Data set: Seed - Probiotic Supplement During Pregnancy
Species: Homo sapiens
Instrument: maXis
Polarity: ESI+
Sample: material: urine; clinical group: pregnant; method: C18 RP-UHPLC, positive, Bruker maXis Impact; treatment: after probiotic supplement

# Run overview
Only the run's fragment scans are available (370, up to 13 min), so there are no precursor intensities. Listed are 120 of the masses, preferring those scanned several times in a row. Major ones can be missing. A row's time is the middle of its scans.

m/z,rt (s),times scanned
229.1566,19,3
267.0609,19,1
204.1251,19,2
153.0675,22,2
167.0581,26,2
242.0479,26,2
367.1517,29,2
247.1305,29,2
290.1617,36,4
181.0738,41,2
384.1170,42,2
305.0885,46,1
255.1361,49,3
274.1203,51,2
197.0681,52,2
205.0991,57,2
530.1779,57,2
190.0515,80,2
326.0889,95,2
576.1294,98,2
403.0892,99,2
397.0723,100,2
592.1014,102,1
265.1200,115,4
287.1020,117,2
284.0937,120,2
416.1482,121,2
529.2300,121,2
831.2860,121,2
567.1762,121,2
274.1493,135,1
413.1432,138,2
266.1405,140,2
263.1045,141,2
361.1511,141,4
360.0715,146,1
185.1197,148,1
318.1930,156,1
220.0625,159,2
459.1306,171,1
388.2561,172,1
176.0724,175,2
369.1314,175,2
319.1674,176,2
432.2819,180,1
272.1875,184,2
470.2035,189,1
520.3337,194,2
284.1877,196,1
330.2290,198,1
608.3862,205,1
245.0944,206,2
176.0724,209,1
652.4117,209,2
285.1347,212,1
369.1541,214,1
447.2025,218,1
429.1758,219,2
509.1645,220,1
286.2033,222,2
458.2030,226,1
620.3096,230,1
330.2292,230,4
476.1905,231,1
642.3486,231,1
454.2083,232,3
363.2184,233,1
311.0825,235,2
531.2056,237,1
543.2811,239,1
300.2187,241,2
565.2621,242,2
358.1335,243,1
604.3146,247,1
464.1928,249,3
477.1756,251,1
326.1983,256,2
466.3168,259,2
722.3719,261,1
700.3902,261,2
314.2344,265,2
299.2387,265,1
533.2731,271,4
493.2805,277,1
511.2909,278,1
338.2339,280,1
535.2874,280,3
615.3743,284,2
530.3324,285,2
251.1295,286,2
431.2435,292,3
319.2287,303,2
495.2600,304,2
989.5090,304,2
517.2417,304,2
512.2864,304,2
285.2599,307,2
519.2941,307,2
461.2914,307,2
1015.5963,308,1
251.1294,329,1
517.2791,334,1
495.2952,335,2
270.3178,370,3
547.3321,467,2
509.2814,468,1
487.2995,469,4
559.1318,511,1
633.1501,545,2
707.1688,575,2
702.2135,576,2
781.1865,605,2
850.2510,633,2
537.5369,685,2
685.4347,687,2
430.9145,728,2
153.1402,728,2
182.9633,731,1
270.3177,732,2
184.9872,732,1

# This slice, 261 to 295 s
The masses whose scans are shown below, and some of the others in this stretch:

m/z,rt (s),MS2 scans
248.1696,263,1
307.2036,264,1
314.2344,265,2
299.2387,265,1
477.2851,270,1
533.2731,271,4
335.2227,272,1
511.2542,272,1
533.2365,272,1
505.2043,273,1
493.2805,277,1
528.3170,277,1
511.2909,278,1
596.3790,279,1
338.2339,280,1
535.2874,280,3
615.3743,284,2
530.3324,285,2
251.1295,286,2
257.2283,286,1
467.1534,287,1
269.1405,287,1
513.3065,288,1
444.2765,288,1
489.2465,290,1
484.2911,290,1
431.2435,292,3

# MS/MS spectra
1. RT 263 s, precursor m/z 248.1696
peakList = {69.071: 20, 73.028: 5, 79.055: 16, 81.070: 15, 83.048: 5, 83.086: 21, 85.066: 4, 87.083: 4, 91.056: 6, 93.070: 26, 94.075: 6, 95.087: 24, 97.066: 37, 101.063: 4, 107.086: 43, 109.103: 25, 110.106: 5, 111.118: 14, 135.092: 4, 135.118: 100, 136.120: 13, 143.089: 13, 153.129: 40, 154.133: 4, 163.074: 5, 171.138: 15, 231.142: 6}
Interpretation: Candidate ion formulas, none certain: C12H26NO2S+, score 0.79. Top candidate: [M+H]+ of C12H25NO2S. If C12H26NO2S+: assigned ions: 231.142 C12H23O2S+, 171.138 C10H19O2+, 153.129 C10H17O+, 143.089 C8H15S+, 135.118 C10H15+, 111.118 C8H15+, 109.103 C8H13+, 107.086 C8H11+, 97.066 C6H9O+, 95.087 C7H11+, 93.070 C7H9+, 91.056 C7H7+, 85.066 C5H9O+, 83.086 C6H11+, 81.070 C6H9+, 79.055 C6H7+, 73.028 C3H5O2+, 69.071 C5H9+.

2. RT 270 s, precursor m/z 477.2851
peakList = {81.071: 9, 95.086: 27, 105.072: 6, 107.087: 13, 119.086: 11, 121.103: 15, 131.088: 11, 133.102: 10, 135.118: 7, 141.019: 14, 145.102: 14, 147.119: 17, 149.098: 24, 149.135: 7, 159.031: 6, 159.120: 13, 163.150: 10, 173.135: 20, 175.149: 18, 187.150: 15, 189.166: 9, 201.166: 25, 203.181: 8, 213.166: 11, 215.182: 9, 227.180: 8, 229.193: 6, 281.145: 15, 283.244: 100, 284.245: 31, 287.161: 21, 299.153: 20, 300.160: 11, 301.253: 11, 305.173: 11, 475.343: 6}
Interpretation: Tentative composition C27H41O7+. Class: Steroids and steroid derivatives.
Annotated peaks:
  m/z 301.253 C21H33O+
  m/z 299.153 C15H23O6+
  m/z 283.244 C21H31+
  m/z 227.180 C17H23+
  m/z 215.182 C16H23+
  m/z 213.166 C16H21+
  m/z 203.181 C15H23+
  m/z 201.166 C15H21+
  m/z 189.166 C14H21+
  m/z 187.150 C14H19+
  m/z 175.149 C13H19+
  m/z 173.135 C13H17+
  m/z 163.150 C12H19+
  m/z 159.120 C12H15+
  m/z 159.031 C6H7O5+
  m/z 149.135 C11H17+
  m/z 149.098 C10H13O+
  m/z 147.119 C11H15+
  m/z 145.102 C11H13+
  m/z 141.019 C6H5O4+
  m/z 135.118 C10H15+
  m/z 133.102 C10H13+
  m/z 131.088 C10H11+
  m/z 121.103 C9H13+
  m/z 119.086 C9H11+
  m/z 107.087 C8H11+
  m/z 105.072 C8H9+
  m/z 95.086 C7H11+
  m/z 81.071 C6H9+
Candidates, with the chance of each:
  CC(OC1OC(C(=O)O)C(O)C(O)C1O)C1CCC2C3CC(O)C4CC(O)CCC4(C)C3CCC12C as [M+H-2H2O]+ (6%)
  CC(=O)C1CCC2C3CCC4CC(OC5OC(C(=O)O)C(O)C(O)C5O)CCC4(C)C3CCC12C as [M+H-H2O]+ (in silico) (5%)
  not listed (89%)

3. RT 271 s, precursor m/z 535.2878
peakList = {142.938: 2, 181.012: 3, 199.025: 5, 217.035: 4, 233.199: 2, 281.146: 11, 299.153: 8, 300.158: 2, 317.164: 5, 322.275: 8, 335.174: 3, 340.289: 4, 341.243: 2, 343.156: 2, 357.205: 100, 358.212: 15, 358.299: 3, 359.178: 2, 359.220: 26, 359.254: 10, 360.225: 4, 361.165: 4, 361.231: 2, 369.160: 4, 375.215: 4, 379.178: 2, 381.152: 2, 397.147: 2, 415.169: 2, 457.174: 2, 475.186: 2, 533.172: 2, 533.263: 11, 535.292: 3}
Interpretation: Candidate ion formulas, none certain: C28H43N2O6S+, score 0.17. Precursor loses C6H8O6 to 359.254.

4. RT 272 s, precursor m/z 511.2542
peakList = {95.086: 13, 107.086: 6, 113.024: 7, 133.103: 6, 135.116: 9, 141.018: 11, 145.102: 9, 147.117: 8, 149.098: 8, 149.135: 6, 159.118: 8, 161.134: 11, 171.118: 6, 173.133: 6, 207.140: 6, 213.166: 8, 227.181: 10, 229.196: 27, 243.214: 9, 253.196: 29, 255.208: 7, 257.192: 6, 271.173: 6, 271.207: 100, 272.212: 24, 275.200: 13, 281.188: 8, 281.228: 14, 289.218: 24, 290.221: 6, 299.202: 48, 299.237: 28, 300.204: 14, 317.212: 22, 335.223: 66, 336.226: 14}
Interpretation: Tentative composition C26H39O10+.
Annotated peaks:
  m/z 335.223 C20H31O4+
  m/z 317.212 C20H29O3+
  m/z 299.237 C21H31O+
  m/z 299.202 C20H27O2+
  m/z 289.218 C19H29O2+
  m/z 281.228 C21H29+
  m/z 275.200 C18H27O2+
  m/z 271.207 C19H27O+
  m/z 271.173 C18H23O2+
  m/z 257.192 C18H25O+
  m/z 253.196 C19H25+
  m/z 243.214 C18H27+
  m/z 229.196 C17H25+
  m/z 227.181 C17H23+
  m/z 213.166 C16H21+
  m/z 207.140 C13H19O2+
  m/z 173.133 C13H17+
  m/z 171.118 C13H15+
  m/z 161.134 C12H17+
  m/z 159.118 C12H15+
  m/z 149.135 C11H17+
  m/z 149.098 C10H13O+
  m/z 147.117 C11H15+
  m/z 145.102 C11H13+
  m/z 141.018 C6H5O4+
  m/z 135.116 C10H15+
  m/z 133.103 C10H13+
  m/z 113.024 C5H5O3+
  m/z 107.086 C8H11+
  m/z 95.086 C7H11+

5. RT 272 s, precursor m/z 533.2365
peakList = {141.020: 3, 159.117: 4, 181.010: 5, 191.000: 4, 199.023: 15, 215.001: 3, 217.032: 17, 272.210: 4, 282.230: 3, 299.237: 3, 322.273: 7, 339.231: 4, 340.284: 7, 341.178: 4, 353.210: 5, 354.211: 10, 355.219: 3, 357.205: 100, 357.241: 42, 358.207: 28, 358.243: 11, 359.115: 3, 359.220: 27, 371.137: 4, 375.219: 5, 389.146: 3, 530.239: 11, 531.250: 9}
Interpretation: Candidate ion formulas, none certain: C23H37N2O12+, score 0.12. Precursor loses C6H8O6 to 357.205.

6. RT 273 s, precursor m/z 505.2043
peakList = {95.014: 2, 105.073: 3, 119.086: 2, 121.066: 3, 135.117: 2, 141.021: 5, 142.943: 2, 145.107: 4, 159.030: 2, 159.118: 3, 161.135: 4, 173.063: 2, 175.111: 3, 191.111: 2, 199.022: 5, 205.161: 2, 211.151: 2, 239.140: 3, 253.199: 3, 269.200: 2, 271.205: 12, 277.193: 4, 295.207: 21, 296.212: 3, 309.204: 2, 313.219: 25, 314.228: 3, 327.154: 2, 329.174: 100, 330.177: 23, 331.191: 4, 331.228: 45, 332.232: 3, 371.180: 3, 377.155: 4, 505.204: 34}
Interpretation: Likely formula C24H34O10 ([M+Na]+, ion C24H34NaO10+).
Annotated peaks:
  m/z 505.204 C24H34NaO10+ (precursor)
  m/z 329.174 C18H26NaO4+
  m/z 271.205 C17H28NaO+
  m/z 141.021 C6H5O4+

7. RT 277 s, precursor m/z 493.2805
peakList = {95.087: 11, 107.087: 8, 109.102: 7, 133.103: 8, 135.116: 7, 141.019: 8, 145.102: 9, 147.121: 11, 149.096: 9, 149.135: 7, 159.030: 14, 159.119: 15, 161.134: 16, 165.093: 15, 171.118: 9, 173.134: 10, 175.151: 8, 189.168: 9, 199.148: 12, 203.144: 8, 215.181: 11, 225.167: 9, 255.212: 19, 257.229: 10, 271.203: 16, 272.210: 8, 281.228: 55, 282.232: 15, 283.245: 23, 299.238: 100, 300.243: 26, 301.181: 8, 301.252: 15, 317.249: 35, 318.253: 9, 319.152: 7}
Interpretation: Tentative composition C27H41O8+. Class: Steroids and steroid derivatives.
Annotated peaks:
  m/z 317.249 C21H33O2+
  m/z 301.252 C21H33O+
  m/z 301.181 C19H25O3+
  m/z 299.238 C21H31O+
  m/z 283.245 C21H31+
  m/z 281.228 C21H29+
  m/z 257.229 C19H29+
  m/z 255.212 C19H27+
  m/z 225.167 C17H21+
  m/z 215.181 C16H23+
  m/z 203.144 C14H19O+
  m/z 199.148 C15H19+
  m/z 189.168 C14H21+
  m/z 175.151 C13H19+
  m/z 173.134 C13H17+
  m/z 171.118 C13H15+
  m/z 165.093 C10H13O2+
  m/z 161.134 C12H17+
  m/z 159.119 C12H15+
  m/z 159.030 C6H7O5+
  m/z 149.135 C11H17+
  m/z 149.096 C10H13O+
  m/z 145.102 C11H13+
  m/z 141.019 C6H5O4+
  m/z 133.103 C10H13+
  m/z 109.102 C8H13+
  m/z 107.087 C8H11+
  m/z 95.087 C7H11+
Candidates, with the chance of each:
  CC(=O)C1CCC2C3CC=C4CC(OC5OC(C(=O)O)C(O)C(O)C5O)CCC4(C)C3CCC12C as [M+H]+ (in silico) (9%)
  17alpha-hydroxypregnanolone glucuronide, CC(=O)C1(O)CCC2C3CCC4CC(OC5OC(C(=O)O)C(O)C(O)C5O)CCC4(C)C3CCC21C as [M+H-H2O]+ (3%)
  not listed (88%)

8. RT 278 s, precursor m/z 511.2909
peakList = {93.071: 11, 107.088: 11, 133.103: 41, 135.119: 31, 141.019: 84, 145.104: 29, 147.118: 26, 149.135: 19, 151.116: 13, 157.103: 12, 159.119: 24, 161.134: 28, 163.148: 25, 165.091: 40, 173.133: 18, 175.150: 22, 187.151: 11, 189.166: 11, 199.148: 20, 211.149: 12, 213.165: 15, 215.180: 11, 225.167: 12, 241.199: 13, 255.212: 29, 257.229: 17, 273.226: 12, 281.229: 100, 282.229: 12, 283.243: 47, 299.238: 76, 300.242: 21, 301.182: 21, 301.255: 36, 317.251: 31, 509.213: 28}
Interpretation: Tentative composition C27H43O9+.
Annotated peaks:
  m/z 317.251 C21H33O2+
  m/z 301.255 C21H33O+
  m/z 301.182 C19H25O3+
  m/z 299.238 C21H31O+
  m/z 283.243 C21H31+
  m/z 281.229 C21H29+
  m/z 273.226 C19H29O+
  m/z 257.229 C19H29+
  m/z 255.212 C19H27+
  m/z 241.199 C18H25+
  m/z 225.167 C17H21+
  m/z 215.180 C16H23+
  m/z 213.165 C16H21+
  m/z 211.149 C16H19+
  m/z 199.148 C15H19+
  m/z 189.166 C14H21+
  m/z 187.151 C14H19+
  m/z 175.150 C13H19+
  m/z 173.133 C13H17+
  m/z 165.091 C10H13O2+
  m/z 163.148 C12H19+
  m/z 161.134 C12H17+
  m/z 159.119 C12H15+
  m/z 157.103 C12H13+
  m/z 149.135 C11H17+
  m/z 147.118 C11H15+
  m/z 145.104 C11H13+
  m/z 141.019 C6H5O4+
  m/z 135.119 C10H15+
  m/z 133.103 C10H13+
  m/z 107.088 C8H11+
  m/z 93.071 C7H9+

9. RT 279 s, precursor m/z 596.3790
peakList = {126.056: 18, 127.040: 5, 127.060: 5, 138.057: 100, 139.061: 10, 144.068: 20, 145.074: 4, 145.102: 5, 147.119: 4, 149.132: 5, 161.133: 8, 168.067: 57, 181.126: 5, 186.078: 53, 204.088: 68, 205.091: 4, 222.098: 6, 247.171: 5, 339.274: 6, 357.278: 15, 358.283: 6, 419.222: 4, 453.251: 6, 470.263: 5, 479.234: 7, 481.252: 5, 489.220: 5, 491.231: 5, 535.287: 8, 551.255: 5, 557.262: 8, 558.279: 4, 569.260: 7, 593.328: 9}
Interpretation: Tentatively CC(=O)NC1C(OC2CC3C4CCC(C(C)CCC(=O)O)C4(C)CCC3C3(C)CCC(O)CC23)OC(CO)C(O)C1O or a related isomer (C32H53NO9, [M+H]+). Class: Steroids and steroid derivatives.
Annotated peaks:
  m/z 481.252 C25H37O9+
  m/z 453.251 C24H37O8+
  m/z 357.278 C24H37O2+
  m/z 339.274 C24H35O+
  m/z 247.171 C16H23O2+
  m/z 222.098 C8H16NO6+
  m/z 204.088 C8H14NO5+
  m/z 186.078 C8H12NO4+
  m/z 181.126 C11H17O2+
  m/z 168.067 C8H10NO3+
  m/z 161.133 C12H17+
  m/z 149.132 C11H17+
  m/z 147.119 C11H15+
  m/z 145.102 C11H13+
  m/z 144.068 C6H10NO3+
  m/z 138.057 C7H8NO2+
  m/z 127.040 C6H7O3+
  m/z 126.056 C6H8NO2+
Candidates for C32H53NO9 [M+H]+, with the chance of each:
  CC(=O)NC1C(OC2CC3C4CCC(C(C)CCC(=O)O)C4(C)CCC3C3(C)CCC(O)CC23)OC(CO)C(O)C1O (11%)
  CC(=O)NC1C(OC2CCC3(C)C(C2)CC(O)C2C3CCC3(C)C(C(C)CCC(=O)O)CCC23)OC(CO)C(O)C1O (8%)
  CC(=O)NC1C(OC2CC3CC(O)CCC3(C)C3CCC4(C)C(C(C)CCC(=O)O)CCC4C23)OC(CO)C(O)C1O (5%)
  CC(=O)NC1C(OC2CCC3(C)C(CCC4C3CC(O)C3(C)C(C(C)CCC(=O)O)CCC43)C2)OC(CO)C(O)C1O (5%)
  CC(=O)NC1C(OC2CCC3(C)C(C2)C(O)CC2C4CCC(C(C)CCC(=O)O)C4(C)CCC23)OC(CO)C(O)C1O (4%)
  not listed (67%)

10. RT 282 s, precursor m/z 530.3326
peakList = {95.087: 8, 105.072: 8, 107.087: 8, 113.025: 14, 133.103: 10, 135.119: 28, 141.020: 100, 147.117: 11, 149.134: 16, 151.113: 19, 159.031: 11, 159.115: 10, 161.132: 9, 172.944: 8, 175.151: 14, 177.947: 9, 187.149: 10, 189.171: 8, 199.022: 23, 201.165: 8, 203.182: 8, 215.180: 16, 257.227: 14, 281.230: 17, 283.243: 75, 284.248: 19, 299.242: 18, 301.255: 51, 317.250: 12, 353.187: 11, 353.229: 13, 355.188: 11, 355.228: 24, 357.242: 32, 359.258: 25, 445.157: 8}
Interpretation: Likely formula C27H44O9 ([M+NH4]+, ion C27H48NO9+). Class: Steroids and steroid derivatives.
Annotated peaks:
  m/z 317.250 C21H33O2+
  m/z 301.255 C21H33O+
  m/z 283.243 C21H31+
  m/z 281.230 C21H29+
  m/z 257.227 C19H29+
  m/z 215.180 C16H23+
  m/z 203.182 C15H23+
  m/z 201.165 C15H21+
  m/z 187.149 C14H19+
  m/z 175.151 C13H19+
  m/z 159.031 C6H7O5+
  m/z 151.113 C10H15O+
  m/z 149.134 C11H17+
  m/z 147.117 C11H15+
  m/z 141.020 C6H5O4+
  m/z 135.119 C10H15+
  m/z 133.103 C10H13+
  m/z 113.025 C5H5O3+
  m/z 107.087 C8H11+
  m/z 105.072 C8H9+
  m/z 95.087 C7H11+
Candidates for C27H44O9 [M+NH4]+, with the chance of each:
  Pregnanetriol 3a-O-b-glucuronide, CC(O)C1(O)CCC2C3CCC4CC(OC5OC(C(=O)O)C(O)C(O)C5O)CCC4(C)C3CCC21C (13%)
  CC12CCC(O)CC1CCC1C2CCC2(C)C(C(CO)OC3OC(C(=O)O)C(O)C(O)C3O)CCC12 (4%)
  not listed (83%)

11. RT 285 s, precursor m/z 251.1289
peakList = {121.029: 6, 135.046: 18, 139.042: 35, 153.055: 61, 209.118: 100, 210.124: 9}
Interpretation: Likely formula C14H18O4 ([M+H]+, ion C14H19O4+).
Annotated peaks:
  m/z 209.118 C12H17O3+ loss of C2H2O
  m/z 153.055 C8H9O3+ loss of C6H10O
  m/z 139.042 C7H7O3+
  m/z 135.046 C8H7O2+
  m/z 121.029 C7H5O2+

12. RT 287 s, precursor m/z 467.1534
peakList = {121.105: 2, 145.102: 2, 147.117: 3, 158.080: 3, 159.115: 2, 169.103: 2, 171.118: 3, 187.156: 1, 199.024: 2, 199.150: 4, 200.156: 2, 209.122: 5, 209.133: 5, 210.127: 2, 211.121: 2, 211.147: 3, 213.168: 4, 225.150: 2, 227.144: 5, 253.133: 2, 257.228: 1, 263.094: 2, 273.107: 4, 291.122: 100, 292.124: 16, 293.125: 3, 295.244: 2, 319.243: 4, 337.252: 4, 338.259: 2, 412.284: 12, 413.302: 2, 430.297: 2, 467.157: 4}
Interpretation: Likely formula C20H28O11 ([M+Na]+, ion C20H28NaO11+). A better scan would help confirm this.
Annotated peaks:
  m/z 467.157 C20H28NaO11+ (precursor)
  m/z 291.122 C14H20NaO5+
  m/z 213.168 C16H21+
  m/z 199.150 C15H19+
Candidates for C20H28O11 [M+Na]+, with the chance of each:
  CC12CCC(C(=O)OC3OC(C(=O)O)C(O)C(O)C3O)C(CCC(=O)O)C1CCC2=O (19%)
  not listed (81%)

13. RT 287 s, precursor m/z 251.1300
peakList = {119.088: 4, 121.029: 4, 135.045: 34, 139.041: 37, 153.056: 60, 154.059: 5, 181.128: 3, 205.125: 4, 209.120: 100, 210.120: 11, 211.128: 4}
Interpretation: Likely formula C14H18O4 ([M+H]+, ion C14H19O4+).
Annotated peaks:
  m/z 209.120 C12H17O3+ loss of C2H2O
  m/z 153.056 C8H9O3+ loss of C6H10O
  m/z 139.041 C7H7O3+
  m/z 135.045 C8H7O2+

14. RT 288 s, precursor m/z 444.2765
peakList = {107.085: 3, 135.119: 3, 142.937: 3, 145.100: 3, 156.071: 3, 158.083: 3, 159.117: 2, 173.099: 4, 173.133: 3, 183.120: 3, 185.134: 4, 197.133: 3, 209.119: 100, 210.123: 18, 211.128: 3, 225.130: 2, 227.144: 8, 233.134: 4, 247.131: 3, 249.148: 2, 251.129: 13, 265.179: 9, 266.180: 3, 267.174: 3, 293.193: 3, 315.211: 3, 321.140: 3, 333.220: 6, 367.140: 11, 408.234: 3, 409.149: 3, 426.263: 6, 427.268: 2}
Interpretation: Composition C26H38NO5+; not identified further. Class: Steroids and steroid derivatives. A better scan would help confirm this.
Annotated peaks:
  m/z 426.263 C26H36NO4+ loss of H2O
  m/z 333.220 C24H29O+
  m/z 251.129 C14H19O4+
  m/z 227.144 C16H19O+
  m/z 209.119 C12H17O3+
  m/z 173.099 C12H13O+

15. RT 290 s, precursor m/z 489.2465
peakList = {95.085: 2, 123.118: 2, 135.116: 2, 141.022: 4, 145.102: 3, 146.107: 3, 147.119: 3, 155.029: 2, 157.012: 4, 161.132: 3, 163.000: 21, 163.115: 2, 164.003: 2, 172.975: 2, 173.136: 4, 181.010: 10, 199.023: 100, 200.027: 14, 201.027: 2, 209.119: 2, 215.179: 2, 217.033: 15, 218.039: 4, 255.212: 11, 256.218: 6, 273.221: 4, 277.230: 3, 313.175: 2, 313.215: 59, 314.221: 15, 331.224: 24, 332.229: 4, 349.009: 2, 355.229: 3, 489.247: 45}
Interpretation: [M+Na]+ of C25H38O8; probably Androsterone glucuronide, CC12CCC3C(CCC4CC(OC5OC(C(=O)O)C(O)C(O)C5O)CCC43C)C1CCC2=O or a near isomer. Class: Steroids and steroid derivatives.
Annotated peaks:
  m/z 489.247 C25H38NaO8+ (precursor)
  m/z 331.224 C19H32NaO3+
  m/z 313.215 C19H30NaO2+
  m/z 199.023 C6H8NaO6+
  m/z 173.136 C13H17+
  m/z 163.000 C6H4NaO4+
  m/z 157.012 C4H6NaO5+

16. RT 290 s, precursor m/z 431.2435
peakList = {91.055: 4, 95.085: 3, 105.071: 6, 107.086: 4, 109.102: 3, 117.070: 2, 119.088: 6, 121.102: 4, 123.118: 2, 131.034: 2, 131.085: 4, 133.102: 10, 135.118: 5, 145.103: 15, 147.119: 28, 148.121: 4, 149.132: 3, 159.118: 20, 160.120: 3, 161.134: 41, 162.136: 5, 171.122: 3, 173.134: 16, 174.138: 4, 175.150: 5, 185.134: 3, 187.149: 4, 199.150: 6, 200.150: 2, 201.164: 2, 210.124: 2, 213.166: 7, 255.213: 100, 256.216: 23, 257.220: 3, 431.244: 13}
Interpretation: Comes out with scan 15, and together they fit one molecule, C25H38O8, as [M+Na]+ there and [M+H-2H2O]+ here. [M+H-2H2O]+ of C25H38O8; probably Androsterone glucuronide, CC12CCC3C(CCC4CC(OC5OC(C(=O)O)C(O)C(O)C5O)CCC43C)C1CCC2=O or a near isomer. Class: Steroids and steroid derivatives.
Annotated peaks:
  m/z 431.244 C25H35O6+ (precursor)
  m/z 255.213 C19H27+
  m/z 213.166 C16H21+
  m/z 199.150 C15H19+
  m/z 187.149 C14H19+
  m/z 175.150 C13H19+
  m/z 173.134 C13H17+
  m/z 161.134 C12H17+
  m/z 159.118 C12H15+
  m/z 147.119 C11H15+
  m/z 145.103 C11H13+
  m/z 135.118 C10H15+
  m/z 133.102 C10H13+
  m/z 119.088 C9H11+
  m/z 107.086 C8H11+
  m/z 105.071 C8H9+

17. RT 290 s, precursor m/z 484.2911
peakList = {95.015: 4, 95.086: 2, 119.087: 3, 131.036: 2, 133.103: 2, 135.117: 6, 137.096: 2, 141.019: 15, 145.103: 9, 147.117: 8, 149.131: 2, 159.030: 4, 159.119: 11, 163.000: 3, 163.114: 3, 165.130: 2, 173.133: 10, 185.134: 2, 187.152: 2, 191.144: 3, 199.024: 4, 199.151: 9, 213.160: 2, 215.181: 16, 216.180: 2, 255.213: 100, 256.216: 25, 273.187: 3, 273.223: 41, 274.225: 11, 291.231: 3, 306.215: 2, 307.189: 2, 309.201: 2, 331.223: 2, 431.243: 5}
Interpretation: Appears at about the same time as scan 15, and together they fit one molecule, C25H38O8, as [M+Na]+ there and [M+NH4]+ here. [M+NH4]+ of C25H38O8; probably Androsterone glucuronide, CC12CCC3C(CCC4CC(OC5OC(C(=O)O)C(O)C(O)C5O)CCC43C)C1CCC2=O or a near isomer. Class: Steroids and steroid derivatives.
Annotated peaks:
  m/z 431.243 C25H35O6+ loss of 2 H2O + NH3
  m/z 273.223 C19H29O+
  m/z 255.213 C19H27+
  m/z 215.181 C16H23+
  m/z 199.151 C15H19+
  m/z 199.024 C8H7O6+
  m/z 173.133 C13H17+
  m/z 159.119 C12H15+
  m/z 159.030 C6H7O5+
  m/z 147.117 C11H15+
  m/z 145.103 C11H13+
  m/z 141.019 C6H5O4+
  m/z 135.117 C10H15+

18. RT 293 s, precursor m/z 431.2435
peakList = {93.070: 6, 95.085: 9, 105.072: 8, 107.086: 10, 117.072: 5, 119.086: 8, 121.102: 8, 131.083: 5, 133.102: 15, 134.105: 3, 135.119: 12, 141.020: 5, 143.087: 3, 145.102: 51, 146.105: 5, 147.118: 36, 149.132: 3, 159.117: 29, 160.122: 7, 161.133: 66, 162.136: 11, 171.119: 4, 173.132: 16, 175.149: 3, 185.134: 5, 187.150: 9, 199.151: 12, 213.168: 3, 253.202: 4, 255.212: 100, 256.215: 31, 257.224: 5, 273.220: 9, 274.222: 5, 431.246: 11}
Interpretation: Appears at about the same time as scan 15, and the two masses fit one molecule, C25H38O8, as [M+Na]+ there and [M+H-2H2O]+ here. [M+H-2H2O]+ of C25H38O8; probably Androsterone glucuronide, CC12CCC3C(CCC4CC(OC5OC(C(=O)O)C(O)C(O)C5O)CCC43C)C1CCC2=O or a near isomer. Class: Steroids and steroid derivatives.
Annotated peaks:
  m/z 431.246 C25H35O6+ (precursor)
  m/z 255.212 C19H27+
  m/z 199.151 C15H19+
  m/z 187.150 C14H19+
  m/z 185.134 C14H17+
  m/z 173.132 C13H17+
  m/z 161.133 C12H17+
  m/z 159.117 C12H15+
  m/z 147.118 C11H15+
  m/z 145.102 C11H13+
  m/z 141.020 C6H5O4+
  m/z 135.119 C10H15+
  m/z 133.102 C10H13+
  m/z 121.102 C9H13+
  m/z 119.086 C9H11+
  m/z 117.072 C9H9+
  m/z 107.086 C8H11+
  m/z 105.072 C8H9+
  m/z 95.085 C7H11+
  m/z 93.070 C7H9+

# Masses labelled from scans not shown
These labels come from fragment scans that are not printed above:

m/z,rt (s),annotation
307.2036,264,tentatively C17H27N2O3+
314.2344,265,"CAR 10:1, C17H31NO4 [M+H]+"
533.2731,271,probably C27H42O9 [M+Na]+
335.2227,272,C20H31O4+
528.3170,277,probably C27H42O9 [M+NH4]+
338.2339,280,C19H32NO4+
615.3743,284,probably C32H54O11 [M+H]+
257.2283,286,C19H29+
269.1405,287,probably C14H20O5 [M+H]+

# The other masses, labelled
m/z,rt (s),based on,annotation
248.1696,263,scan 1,not assigned
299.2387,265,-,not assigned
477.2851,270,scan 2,tentatively C27H41O7+
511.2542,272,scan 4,tentatively C26H39O10+
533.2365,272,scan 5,not assigned
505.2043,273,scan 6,probably C24H34O10 [M+Na]+
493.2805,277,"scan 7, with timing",probably [M+H-H2O]+ of the molecule that gives 528.3170 (C27H42O9)
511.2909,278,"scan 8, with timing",probably [M+H]+ of the molecule that gives 528.3170 (C27H42O9)
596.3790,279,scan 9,"tentatively CC(=O)NC1C(OC2CC3C4CCC(C(C)CCC(=O)O)C4(C)CCC3C3(C)CCC(O)CC23)OC(CO)C(O)C1O or an isomer, C32H53NO9 [M+H]+"
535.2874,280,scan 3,not assigned
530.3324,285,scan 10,probably C27H44O9 [M+NH4]+
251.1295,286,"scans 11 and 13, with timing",probably [M+H-H2O]+ of the molecule that gives 269.1405 (C14H20O5)
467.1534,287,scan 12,probably C20H28O11 [M+Na]+
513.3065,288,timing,probably [M+H]+ of the molecule that gives 530.3324 (C27H44O9)
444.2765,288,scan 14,probably C26H38NO5+
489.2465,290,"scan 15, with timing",probably [M+Na]+ of the molecule that gives 484.2911 (likely Androsterone glucuronide or an isomer)
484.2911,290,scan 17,"likely Androsterone glucuronide or an isomer, C25H38O8 [M+NH4]+"
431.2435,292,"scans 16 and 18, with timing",probably [M+H-2H2O]+ of the molecule that gives 484.2911 (likely Androsterone glucuronide or an isomer)

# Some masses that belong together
- At 277 s, 3 masses probably come from one molecule, C27H42O9: 528.3170 [M+NH4]+, 511.2909 [M+H]+ and 493.2805 [M+H-H2O]+.
- At 285 s, 2 masses probably come from one molecule, C27H44O9: 530.3324 [M+NH4]+ and 513.3065 [M+H]+.
- At 287 s, 2 masses probably come from one molecule, C14H20O5: 269.1405 [M+H]+ and 251.1295 [M+H-H2O]+.
- At 290 s, 3 masses probably come from one molecule, likely Androsterone glucuronide or an isomer (C25H38O8): 484.2911 [M+NH4]+, 489.2465 [M+Na]+ and 431.2435 [M+H-2H2O]+.